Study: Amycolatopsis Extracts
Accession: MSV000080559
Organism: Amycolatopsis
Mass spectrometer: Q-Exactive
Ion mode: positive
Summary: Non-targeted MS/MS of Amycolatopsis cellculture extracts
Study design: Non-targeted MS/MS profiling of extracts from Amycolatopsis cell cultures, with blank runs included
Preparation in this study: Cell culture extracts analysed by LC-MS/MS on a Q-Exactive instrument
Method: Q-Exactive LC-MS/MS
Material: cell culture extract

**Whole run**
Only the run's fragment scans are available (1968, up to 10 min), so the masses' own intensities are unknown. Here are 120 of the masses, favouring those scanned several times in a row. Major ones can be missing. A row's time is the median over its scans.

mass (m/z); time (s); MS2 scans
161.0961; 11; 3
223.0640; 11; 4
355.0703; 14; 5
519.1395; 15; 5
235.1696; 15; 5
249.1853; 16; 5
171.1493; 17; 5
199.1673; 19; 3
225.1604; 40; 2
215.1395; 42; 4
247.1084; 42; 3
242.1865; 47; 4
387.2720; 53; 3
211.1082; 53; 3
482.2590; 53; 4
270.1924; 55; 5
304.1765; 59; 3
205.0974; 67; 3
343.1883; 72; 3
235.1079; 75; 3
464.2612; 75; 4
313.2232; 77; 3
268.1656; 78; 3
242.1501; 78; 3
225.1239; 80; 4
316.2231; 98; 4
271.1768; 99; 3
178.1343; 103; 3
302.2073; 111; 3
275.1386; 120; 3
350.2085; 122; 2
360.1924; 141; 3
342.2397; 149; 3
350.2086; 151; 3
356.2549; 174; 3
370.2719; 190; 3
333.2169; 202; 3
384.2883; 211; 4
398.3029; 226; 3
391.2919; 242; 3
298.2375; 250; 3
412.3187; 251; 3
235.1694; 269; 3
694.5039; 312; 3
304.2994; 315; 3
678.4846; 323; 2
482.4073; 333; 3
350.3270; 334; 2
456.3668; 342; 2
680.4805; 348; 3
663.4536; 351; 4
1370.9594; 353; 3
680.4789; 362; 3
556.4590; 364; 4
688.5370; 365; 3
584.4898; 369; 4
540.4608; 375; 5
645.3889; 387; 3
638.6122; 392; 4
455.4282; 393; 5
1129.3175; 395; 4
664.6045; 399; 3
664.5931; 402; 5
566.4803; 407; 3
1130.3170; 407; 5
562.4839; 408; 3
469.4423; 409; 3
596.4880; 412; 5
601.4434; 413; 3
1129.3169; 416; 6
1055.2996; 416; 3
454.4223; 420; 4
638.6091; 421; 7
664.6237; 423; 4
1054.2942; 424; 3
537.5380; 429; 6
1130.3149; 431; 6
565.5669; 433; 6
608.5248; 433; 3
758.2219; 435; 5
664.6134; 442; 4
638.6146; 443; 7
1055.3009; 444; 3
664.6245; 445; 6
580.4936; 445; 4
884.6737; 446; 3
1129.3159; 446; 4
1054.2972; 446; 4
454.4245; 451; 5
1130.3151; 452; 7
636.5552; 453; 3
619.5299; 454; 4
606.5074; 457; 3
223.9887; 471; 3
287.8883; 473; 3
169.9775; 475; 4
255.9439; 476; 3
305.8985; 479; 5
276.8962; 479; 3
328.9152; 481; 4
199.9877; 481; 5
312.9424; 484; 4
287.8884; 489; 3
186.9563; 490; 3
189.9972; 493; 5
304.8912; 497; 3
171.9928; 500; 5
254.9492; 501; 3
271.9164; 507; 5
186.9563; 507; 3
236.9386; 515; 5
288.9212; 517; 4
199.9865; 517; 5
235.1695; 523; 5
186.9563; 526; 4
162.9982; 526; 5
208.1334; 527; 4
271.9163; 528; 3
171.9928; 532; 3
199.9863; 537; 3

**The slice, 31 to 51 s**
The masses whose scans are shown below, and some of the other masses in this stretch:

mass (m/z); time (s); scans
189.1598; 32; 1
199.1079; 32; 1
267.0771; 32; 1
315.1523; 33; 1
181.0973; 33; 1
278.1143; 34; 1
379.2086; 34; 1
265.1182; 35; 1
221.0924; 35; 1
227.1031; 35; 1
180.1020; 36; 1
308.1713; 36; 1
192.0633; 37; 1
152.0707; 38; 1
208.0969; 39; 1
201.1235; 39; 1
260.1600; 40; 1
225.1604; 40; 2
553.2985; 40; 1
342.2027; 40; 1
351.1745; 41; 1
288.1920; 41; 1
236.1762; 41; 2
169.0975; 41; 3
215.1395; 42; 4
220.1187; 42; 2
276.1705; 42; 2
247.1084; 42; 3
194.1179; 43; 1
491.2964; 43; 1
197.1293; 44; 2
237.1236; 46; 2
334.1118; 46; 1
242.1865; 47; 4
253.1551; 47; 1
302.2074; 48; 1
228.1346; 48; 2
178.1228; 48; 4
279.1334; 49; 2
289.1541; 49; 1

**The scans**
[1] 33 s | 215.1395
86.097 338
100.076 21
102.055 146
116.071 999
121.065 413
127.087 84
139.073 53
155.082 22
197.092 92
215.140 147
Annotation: Likely formula C10H18N2O3 ([M+H]+, ion C10H19N2O3+). (p = 0.88).
Assigned peaks: 86.097 C5H12N+ | 102.055 C4H8NO2+ | 116.071 C5H10NO2+ (C5H9NO lost) | 121.065 C8H9O+ | 127.087 C6H11N2O+ (C4H8O2 lost) | 215.140 C10H19N2O3+ precursor

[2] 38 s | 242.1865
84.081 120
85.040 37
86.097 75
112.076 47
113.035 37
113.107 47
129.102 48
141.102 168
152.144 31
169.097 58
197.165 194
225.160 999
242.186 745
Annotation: Likely formula C12H23N3O2 ([M+H]+, ion C12H24N3O2+). (p = 0.74).
Assigned peaks: 84.081 C5H10N+ | 86.097 C5H12N+ | 112.076 C6H10NO+ | 113.107 C6H13N2+ | 129.102 C6H13N2O+ | 141.102 C7H13N2O+ | 169.097 C8H13N2O2+ (C4H11N lost) | 197.165 C11H21N2O+ (CH3NO lost) | 225.160 C12H21N2O2+ (NH3 lost) | 242.186 C12H24N3O2+ precursor
Structure candidates for C12H23N3O2 [M+H]+, most likely first: 3-(4-aminobutyl)-6-(2-methylpropyl)piperazine-2,5-dione, CC(C)CC1NC(=O)C(CCCCN)NC1=O (0.40) | 3-(4-aminobutyl)-6-[(2S)-butan-2-yl]piperazine-2,5-dione, CCC(C)C1NC(=O)C(CCCCN)NC1=O (in silico) (0.10) | none of these (0.50)

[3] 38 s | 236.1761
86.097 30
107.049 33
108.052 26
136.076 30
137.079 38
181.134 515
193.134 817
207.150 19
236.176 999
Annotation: Likely formula C13H21N3O ([M+H]+, ion C13H22N3O+). (p = 0.93).
Assigned peaks: 107.049 C7H7O+ | 181.134 C10H17N2O+ (C3H5N lost) | 193.134 C11H17N2O+ (C2H5N lost) | 236.176 C13H22N3O+ precursor

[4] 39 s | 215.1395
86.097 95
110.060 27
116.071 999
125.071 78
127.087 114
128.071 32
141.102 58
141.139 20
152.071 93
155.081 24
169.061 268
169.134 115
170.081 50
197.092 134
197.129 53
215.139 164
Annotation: Likely formula C10H18N2O3 ([M+H]+, ion C10H19N2O3+). (p = 0.94).
Assigned peaks: 86.097 C5H12N+ | 116.071 C5H10NO2+ (C5H9NO lost) | 125.071 C6H9N2O+ (C4H10O2 lost) | 127.087 C6H11N2O+ (C4H8O2 lost) | 141.102 C7H13N2O+ (C3H6O2 lost) | 152.071 C8H10NO2+ | 169.134 C9H17N2O+ (CH2O2 lost) | 170.081 C8H12NO3+ (C2H7N lost) | 197.129 C10H17N2O2+ (H2O lost) | 215.139 C10H19N2O3+ precursor

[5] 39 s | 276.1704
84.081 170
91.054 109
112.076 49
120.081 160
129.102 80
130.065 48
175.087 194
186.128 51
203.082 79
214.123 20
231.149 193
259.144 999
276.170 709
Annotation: Composition C15H22N3O2+; not identified further. (p = 1.00).
Assigned peaks: 84.081 C5H10N+ | 91.054 C7H7+ | 112.076 C6H10NO+ | 120.081 C8H10N+ | 129.102 C6H13N2O+ | 130.065 C9H8N+ | 175.087 C10H11N2O+ | 186.128 C13H16N+ (C2H6N2O2 lost) | 203.082 C11H11N2O2+ (C4H11N lost) | 231.149 C14H19N2O+ (CH3NO lost) | 259.144 C15H19N2O2+ (NH3 lost) | 276.170 C15H22N3O2+ precursor
Structure candidates for C15H21N3O2 [M+H]+, most likely first: 3-(4-aminobutyl)-6-benzylpiperazine-2,5-dione, NCCCCC1NC(=O)C(Cc2ccccc2)NC1=O (0.41) | none of these (0.59)

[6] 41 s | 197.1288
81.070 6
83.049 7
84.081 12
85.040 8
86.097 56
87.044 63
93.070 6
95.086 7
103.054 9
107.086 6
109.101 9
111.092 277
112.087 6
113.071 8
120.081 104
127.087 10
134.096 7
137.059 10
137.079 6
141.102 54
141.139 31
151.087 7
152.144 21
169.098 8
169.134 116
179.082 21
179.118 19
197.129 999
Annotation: Elutes with scan 1, and together they fit one molecule, C10H18N2O3, as [M+H]+ there and [M+H-H2O]+ here. The ion is then C10H17N2O2+.
Assigned peaks: 84.081 C5H10N+ | 86.097 C5H12N+ | 87.044 C4H7O2+ | 111.092 C6H11N2+ (C4H6O2 lost) | 120.081 C8H10N+ (C2H7NO2 lost) | 141.102 C7H13N2O+ (C3H4O lost) | 141.139 C8H17N2+ (C2O2 lost) | 169.134 C9H17N2O+ (CO lost) | 179.118 C10H15N2O+ (H2O lost) | 197.129 C10H17N2O2+ precursor

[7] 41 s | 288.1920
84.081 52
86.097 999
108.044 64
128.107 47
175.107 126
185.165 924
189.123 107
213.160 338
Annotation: Likely formula C13H25N3O4 ([M+H]+, ion C13H26N3O4+). (p = 1.00). Class: Polypeptides.
Assigned peaks: 84.081 C5H10N+ | 86.097 C5H12N+ | 108.044 C6H6NO+ | 128.107 C7H14NO+ | 175.107 C7H15N2O3+ | 185.165 C10H21N2O+ | 189.123 C8H17N2O3+ (C5H9NO lost) | 213.160 C11H21N2O2+ (C2H5NO2 lost)

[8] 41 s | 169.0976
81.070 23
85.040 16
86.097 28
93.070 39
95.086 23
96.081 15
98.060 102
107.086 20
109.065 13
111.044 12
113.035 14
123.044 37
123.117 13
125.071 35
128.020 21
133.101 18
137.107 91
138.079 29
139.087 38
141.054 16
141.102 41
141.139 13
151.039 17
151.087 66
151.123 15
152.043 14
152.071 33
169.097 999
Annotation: Composition C8H13N2O2+; not identified further. (p = 0.97).
Assigned peaks: 81.070 C6H9+ (C2H4N2O2 lost) | 85.040 C3H5N2O+ (C5H8O lost) | 86.097 C5H12N+ (C3HNO2 lost) | 93.070 C7H9+ (CH4N2O2 lost) | 95.086 C7H11+ (CH2N2O2 lost) | 96.081 C6H10N+ (C2H3NO2 lost) | 98.060 C5H8NO+ (C3H5NO lost) | 109.065 C7H9O+ (CH4N2O lost) | 111.044 C6H7O2+ (C2H6N2 lost) | 113.035 C4H5N2O2+ (C4H8 lost) | 123.044 C7H7O2+ (CH6N2 lost) | 125.071 C6H9N2O+ (C2H4O lost) | 138.079 C7H10N2O+• | 139.087 C7H11N2O+ (CH2O lost) | 141.102 C7H13N2O+ (CO lost) | 151.087 C8H11N2O+ (H2O lost) | 152.071 C8H10NO2+ (NH3 lost) | 169.097 C8H13N2O2+ precursor

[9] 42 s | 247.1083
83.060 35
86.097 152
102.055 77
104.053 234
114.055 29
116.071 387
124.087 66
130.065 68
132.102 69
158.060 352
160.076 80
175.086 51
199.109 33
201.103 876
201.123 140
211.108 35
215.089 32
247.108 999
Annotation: Likely formula C13H14N2O3 ([M+H]+, ion C13H15N2O3+). (p = 0.91). Class: Carboxylic acids and derivatives.
Assigned peaks: 83.060 C4H7N2+ | 102.055 C4H8NO2+ | 116.071 C5H10NO2+ | 130.065 C9H8N+ | 158.060 C10H8NO+ (C3H7NO2 lost) | 160.076 C10H10NO+ (C3H5NO2 lost) | 175.086 C10H11N2O+ (C3H4O2 lost) | 201.103 C12H13N2O+ (CH2O2 lost) | 247.108 C13H15N2O3+ precursor
Structure candidates for C13H14N2O3 [M+H]+, most likely first: CC1NC(C(=O)O)CC12C(=O)Nc1ccccc12 (in silico) (0.13) | none of these (0.87)

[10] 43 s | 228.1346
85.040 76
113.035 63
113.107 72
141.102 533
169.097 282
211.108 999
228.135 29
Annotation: Likely formula C10H17N3O3 ([M+H]+, ion C10H18N3O3+). (p = 0.90).
Assigned peaks: 85.040 C3H5N2O+ | 113.035 C4H5N2O2+ | 113.107 C6H13N2+ | 141.102 C7H13N2O+ (C3H5NO2 lost) | 169.097 C8H13N2O2+ (C2H5NO lost) | 211.108 C10H15N2O3+ (NH3 lost) | 228.135 C10H18N3O3+ precursor
Structure candidates for C10H17N3O3 [M+H]+, most likely first: Cordycedipeptide A, CCC(C)C1NC(=O)C(CC(N)=O)NC1=O (0.39) | CC(C)CC1NC(=O)C(CC(N)=O)NC1=O (0.20) | none of these (0.41)

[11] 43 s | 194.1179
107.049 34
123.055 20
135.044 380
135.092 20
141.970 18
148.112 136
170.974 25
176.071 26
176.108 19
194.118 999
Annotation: Likely formula C11H15NO2 ([M+H]+, ion C11H16NO2+). (p = 0.85).
Assigned peaks: 107.049 C7H7O+ (C4H9NO lost) | 135.044 C8H7O2+ (C3H9N lost) | 148.112 C10H14N+ (CH2O2 lost) | 176.108 C11H14NO+ (H2O lost) | 194.118 C11H16NO2+ precursor
Structure candidates for C11H15NO2 [M+H]+, most likely first: 2-phenyl-2-(propylamino)acetic acid, CCCNC(C(=O)O)c1ccccc1 (0.07) | 2-phenyl-2-(trimethylazaniumyl)acetate, C[N+](C)(C)C(C(=O)[O-])c1ccccc1 (0.07) | none of these (0.86)

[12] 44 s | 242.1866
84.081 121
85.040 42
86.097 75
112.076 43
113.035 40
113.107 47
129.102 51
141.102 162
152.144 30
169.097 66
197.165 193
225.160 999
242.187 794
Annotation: Likely formula C12H23N3O2 ([M+H]+, ion C12H24N3O2+). (p = 0.74).
Assigned peaks: 84.081 C5H10N+ | 85.040 C3H5N2O+ | 86.097 C5H12N+ | 112.076 C6H10NO+ | 113.107 C6H13N2+ | 129.102 C6H13N2O+ | 141.102 C7H13N2O+ | 169.097 C8H13N2O2+ (C4H11N lost) | 197.165 C11H21N2O+ (CH3NO lost) | 225.160 C12H21N2O2+ (NH3 lost) | 242.187 C12H24N3O2+ precursor
Structure candidates for C12H23N3O2 [M+H]+, most likely first: 3-(4-aminobutyl)-6-(2-methylpropyl)piperazine-2,5-dione, CC(C)CC1NC(=O)C(CCCCN)NC1=O (0.40) | 3-(4-aminobutyl)-6-[(2S)-butan-2-yl]piperazine-2,5-dione, CCC(C)C1NC(=O)C(CCCCN)NC1=O (in silico) (0.10) | none of these (0.50)

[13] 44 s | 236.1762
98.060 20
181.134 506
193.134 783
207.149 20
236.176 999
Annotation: Likely formula C13H21N3O ([M+H]+, ion C13H22N3O+). (p = 0.94).
Assigned peaks: 181.134 C10H17N2O+ (C3H5N lost) | 193.134 C11H17N2O+ (C2H5N lost) | 236.176 C13H22N3O+ precursor

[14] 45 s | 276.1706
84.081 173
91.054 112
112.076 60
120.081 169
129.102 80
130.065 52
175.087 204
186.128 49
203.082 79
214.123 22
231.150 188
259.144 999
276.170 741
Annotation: Composition C15H22N3O2+; not identified further. (p = 1.00). Class: Carboxylic acids and derivatives.
Assigned peaks: 84.081 C5H10N+ | 91.054 C7H7+ | 112.076 C6H10NO+ | 120.081 C8H10N+ | 129.102 C6H13N2O+ | 130.065 C9H8N+ | 175.087 C10H11N2O+ | 186.128 C13H16N+ (C2H6N2O2 lost) | 203.082 C11H11N2O2+ (C4H11N lost) | 231.150 C14H19N2O+ (CH3NO lost) | 259.144 C15H19N2O2+ (NH3 lost) | 276.170 C15H22N3O2+ precursor
Structure candidates for C15H21N3O2 [M+H]+, most likely first: 3-(4-aminobutyl)-6-benzylpiperazine-2,5-dione, NCCCCC1NC(=O)C(Cc2ccccc2)NC1=O (0.41) | none of these (0.59)

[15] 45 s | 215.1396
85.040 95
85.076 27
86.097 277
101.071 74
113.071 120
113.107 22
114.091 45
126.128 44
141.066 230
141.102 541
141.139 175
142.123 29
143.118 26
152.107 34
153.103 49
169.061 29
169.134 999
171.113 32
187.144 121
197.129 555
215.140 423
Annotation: Likely formula C10H18N2O3 ([M+H]+, ion C10H19N2O3+). (p = 0.94).
Assigned peaks: 85.040 C3H5N2O+ | 86.097 C5H12N+ | 101.071 C4H9N2O+ | 113.071 C5H9N2O+ | 114.091 C6H12NO+ | 126.128 C8H16N+ (C2H3NO3 lost) | 141.066 C6H9N2O2+ (C4H10O lost) | 141.102 C7H13N2O+ (C3H6O2 lost) | 141.139 C8H17N2+ (C2H2O3 lost) | 153.103 C8H13N2O+ (C2H6O2 lost) | 169.134 C9H17N2O+ (CH2O2 lost) | 187.144 C9H19N2O2+ (CO lost) | 197.129 C10H17N2O2+ (H2O lost) | 215.140 C10H19N2O3+ precursor
Structure candidates for C10H18N2O3 [M+H]+, most likely first: CC(C)CC1NC(=O)C(C(C)O)NC1=O (0.19) | 3-butan-2-yl-6-(1-hydroxyethyl)piperazine-2,5-dione, CCC(C)C1NC(=O)C(C(C)O)NC1=O (in silico) (0.05) | none of these (0.76)

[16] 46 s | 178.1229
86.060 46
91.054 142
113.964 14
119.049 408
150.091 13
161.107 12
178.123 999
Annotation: Composition C11H16NO+; not identified further. (p = 1.00).
Assigned peaks: 86.060 C4H8NO+ (C7H8 lost) | 91.054 C7H7+ (C4H9NO lost) | 119.049 C8H7O+ (C3H9N lost) | 178.123 C11H16NO+ precursor
Structure candidates for C11H16NO [M]+, most likely first: trimethyl(phenacyl)azanium, C[N+](C)(C)CC(=O)c1ccccc1 (0.31) | none of these (0.69)

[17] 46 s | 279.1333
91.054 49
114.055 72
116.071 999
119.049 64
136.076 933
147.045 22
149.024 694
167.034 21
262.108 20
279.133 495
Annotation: Likely formula C14H18N2O4 ([M+H]+, ion C14H19N2O4+). (p = 0.99).
Assigned peaks: 91.054 C7H7+ | 114.055 C5H8NO2+ | 116.071 C5H10NO2+ | 119.049 C8H7O+ | 136.076 C8H10NO+ | 149.024 C8H5O3+ | 279.133 C14H19N2O4+ precursor

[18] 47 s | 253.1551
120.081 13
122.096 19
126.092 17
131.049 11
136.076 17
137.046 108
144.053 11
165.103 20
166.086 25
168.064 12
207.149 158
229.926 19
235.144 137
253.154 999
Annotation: Composition C13H21N2O3+; not identified further. (p = 0.94).
Assigned peaks: 120.081 C8H10N+ | 122.096 C8H12N+ | 126.092 C7H12NO+ | 131.049 C9H7O+ | 136.076 C8H10NO+ | 165.103 C9H13N2O+ (C4H8O2 lost) | 166.086 C9H12NO2+ (C4H9NO lost) | 207.149 C12H19N2O+ (CH2O2 lost) | 235.144 C13H19N2O2+ (H2O lost) | 253.154 C13H21N2O3+ precursor
Structure candidates for C13H20N2O3 [M+H]+, most likely first: NCCCCNC(Cc1ccc(O)cc1)C(=O)O (0.33) | none of these (0.67)

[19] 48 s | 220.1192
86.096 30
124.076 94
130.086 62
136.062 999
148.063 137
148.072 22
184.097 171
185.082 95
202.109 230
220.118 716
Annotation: [M+H]+ of C10H13N5O: Zeatin, CC(=CCNc1nc[nH]c2ncnc1-2)CO. (p = 0.90).
Assigned peaks: 124.076 C7H10NO+ (C3H4N4 lost) | 136.062 C5H6N5+ protonated adenine | 148.063 C6H6N5+ (C4H8O lost) | 185.082 C10H9N4+ (H2O + NH3 lost) | 202.109 C10H12N5+ (H2O lost) | 220.118 C10H14N5O+ precursor
Structure candidates for C10H13N5O [M+H]+, most likely first: Zeatin, CC(=CCNc1nc[nH]c2ncnc1-2)CO (0.90) | none of these (0.10)

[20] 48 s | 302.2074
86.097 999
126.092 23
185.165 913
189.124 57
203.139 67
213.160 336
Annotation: Likely formula C14H27N3O4 ([M+H]+, ion C14H28N3O4+). (p = 0.98).
Assigned peaks: 86.097 C5H12N+ | 185.165 C10H21N2O+ | 189.124 C8H17N2O3+ | 203.139 C9H19N2O3+ (C5H9NO lost) | 213.160 C11H21N2O2+ (C3H7NO2 lost)

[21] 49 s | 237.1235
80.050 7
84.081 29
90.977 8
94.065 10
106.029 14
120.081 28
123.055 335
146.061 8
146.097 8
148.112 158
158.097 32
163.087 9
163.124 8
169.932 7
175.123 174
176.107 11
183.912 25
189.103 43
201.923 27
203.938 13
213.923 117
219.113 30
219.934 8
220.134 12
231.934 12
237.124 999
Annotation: Composition C12H17N2O3+; not identified further. (p = 0.99).
Assigned peaks: 84.081 C5H10N+ | 106.029 C6H4NO+ | 120.081 C8H10N+ | 123.055 C6H7N2O+ | 148.112 C10H14N+ (C2H3NO3 lost) | 158.097 C11H12N+ (CH5NO3 lost) | 175.123 C11H15N2+ (CH2O3 lost) | 189.103 C11H13N2O+ (CH4O2 lost) | 219.113 C12H15N2O2+ (H2O lost) | 237.124 C12H17N2O3+ precursor
Structure candidates for C12H17N2O3 [M]+, most likely first: NC(=O)c1ccc[n+](CCCCCC(=O)O)c1 (in silico) (0.12) | none of these (0.88)

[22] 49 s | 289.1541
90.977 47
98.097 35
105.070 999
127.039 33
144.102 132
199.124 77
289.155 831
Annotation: Candidate ion formulas, none certain: C16H21N2O3+ 0.65. If right, neutral C16H20N2O3, [M+H]+. If C16H21N2O3+: assigned product ions: 199.124 C13H15N2+, 144.102 C7H14NO2+, 105.070 C8H9+.

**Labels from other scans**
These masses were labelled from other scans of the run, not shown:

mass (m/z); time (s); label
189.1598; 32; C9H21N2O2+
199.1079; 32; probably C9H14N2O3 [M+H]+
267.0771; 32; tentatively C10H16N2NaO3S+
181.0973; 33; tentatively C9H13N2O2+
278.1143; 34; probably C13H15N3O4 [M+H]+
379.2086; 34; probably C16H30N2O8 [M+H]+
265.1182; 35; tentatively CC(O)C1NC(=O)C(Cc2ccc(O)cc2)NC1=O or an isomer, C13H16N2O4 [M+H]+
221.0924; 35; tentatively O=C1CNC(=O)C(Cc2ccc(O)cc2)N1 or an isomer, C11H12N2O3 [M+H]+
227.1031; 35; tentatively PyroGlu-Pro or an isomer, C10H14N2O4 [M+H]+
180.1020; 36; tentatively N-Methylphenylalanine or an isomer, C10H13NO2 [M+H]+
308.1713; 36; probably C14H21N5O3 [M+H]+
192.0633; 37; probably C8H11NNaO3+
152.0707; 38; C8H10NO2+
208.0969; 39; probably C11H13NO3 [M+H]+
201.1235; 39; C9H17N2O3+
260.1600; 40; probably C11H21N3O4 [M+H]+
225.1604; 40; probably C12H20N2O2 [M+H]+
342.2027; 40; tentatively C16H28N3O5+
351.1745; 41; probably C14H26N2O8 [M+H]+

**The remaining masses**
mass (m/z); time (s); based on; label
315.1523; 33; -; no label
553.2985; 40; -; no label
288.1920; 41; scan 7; probably C13H25N3O4 [M+H]+
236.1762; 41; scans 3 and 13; probably C13H21N3O [M+H]+
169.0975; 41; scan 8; C8H13N2O2+
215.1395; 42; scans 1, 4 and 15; probably C10H18N2O3 [M+H]+
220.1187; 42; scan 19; Zeatin, C10H13N5O [M+H]+
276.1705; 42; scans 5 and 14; C15H22N3O2+
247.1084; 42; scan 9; probably C13H14N2O3 [M+H]+
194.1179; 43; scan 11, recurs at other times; probably C11H15NO2 [M+H]+ (perhaps background, or a peak's tail)
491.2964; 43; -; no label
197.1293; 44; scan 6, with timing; probably [M+H-H2O]+ of the molecule that gives 215.1395 (C10H18N2O3)
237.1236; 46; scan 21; C12H17N2O3+
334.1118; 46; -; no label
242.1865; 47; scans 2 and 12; probably C12H23N3O2 [M+H]+
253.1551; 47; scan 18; C13H21N2O3+
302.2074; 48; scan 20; probably C14H27N3O4 [M+H]+
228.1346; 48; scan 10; probably C10H17N3O3 [M+H]+
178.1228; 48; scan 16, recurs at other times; C11H16NO+ (perhaps background, or a peak's tail)
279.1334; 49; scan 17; probably C14H18N2O4 [M+H]+
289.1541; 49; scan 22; no label

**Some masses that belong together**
- At 42 s, 2 masses probably come from one molecule, C10H18N2O3: 215.1395 [M+H]+ and 197.1293 [M+H-H2O]+.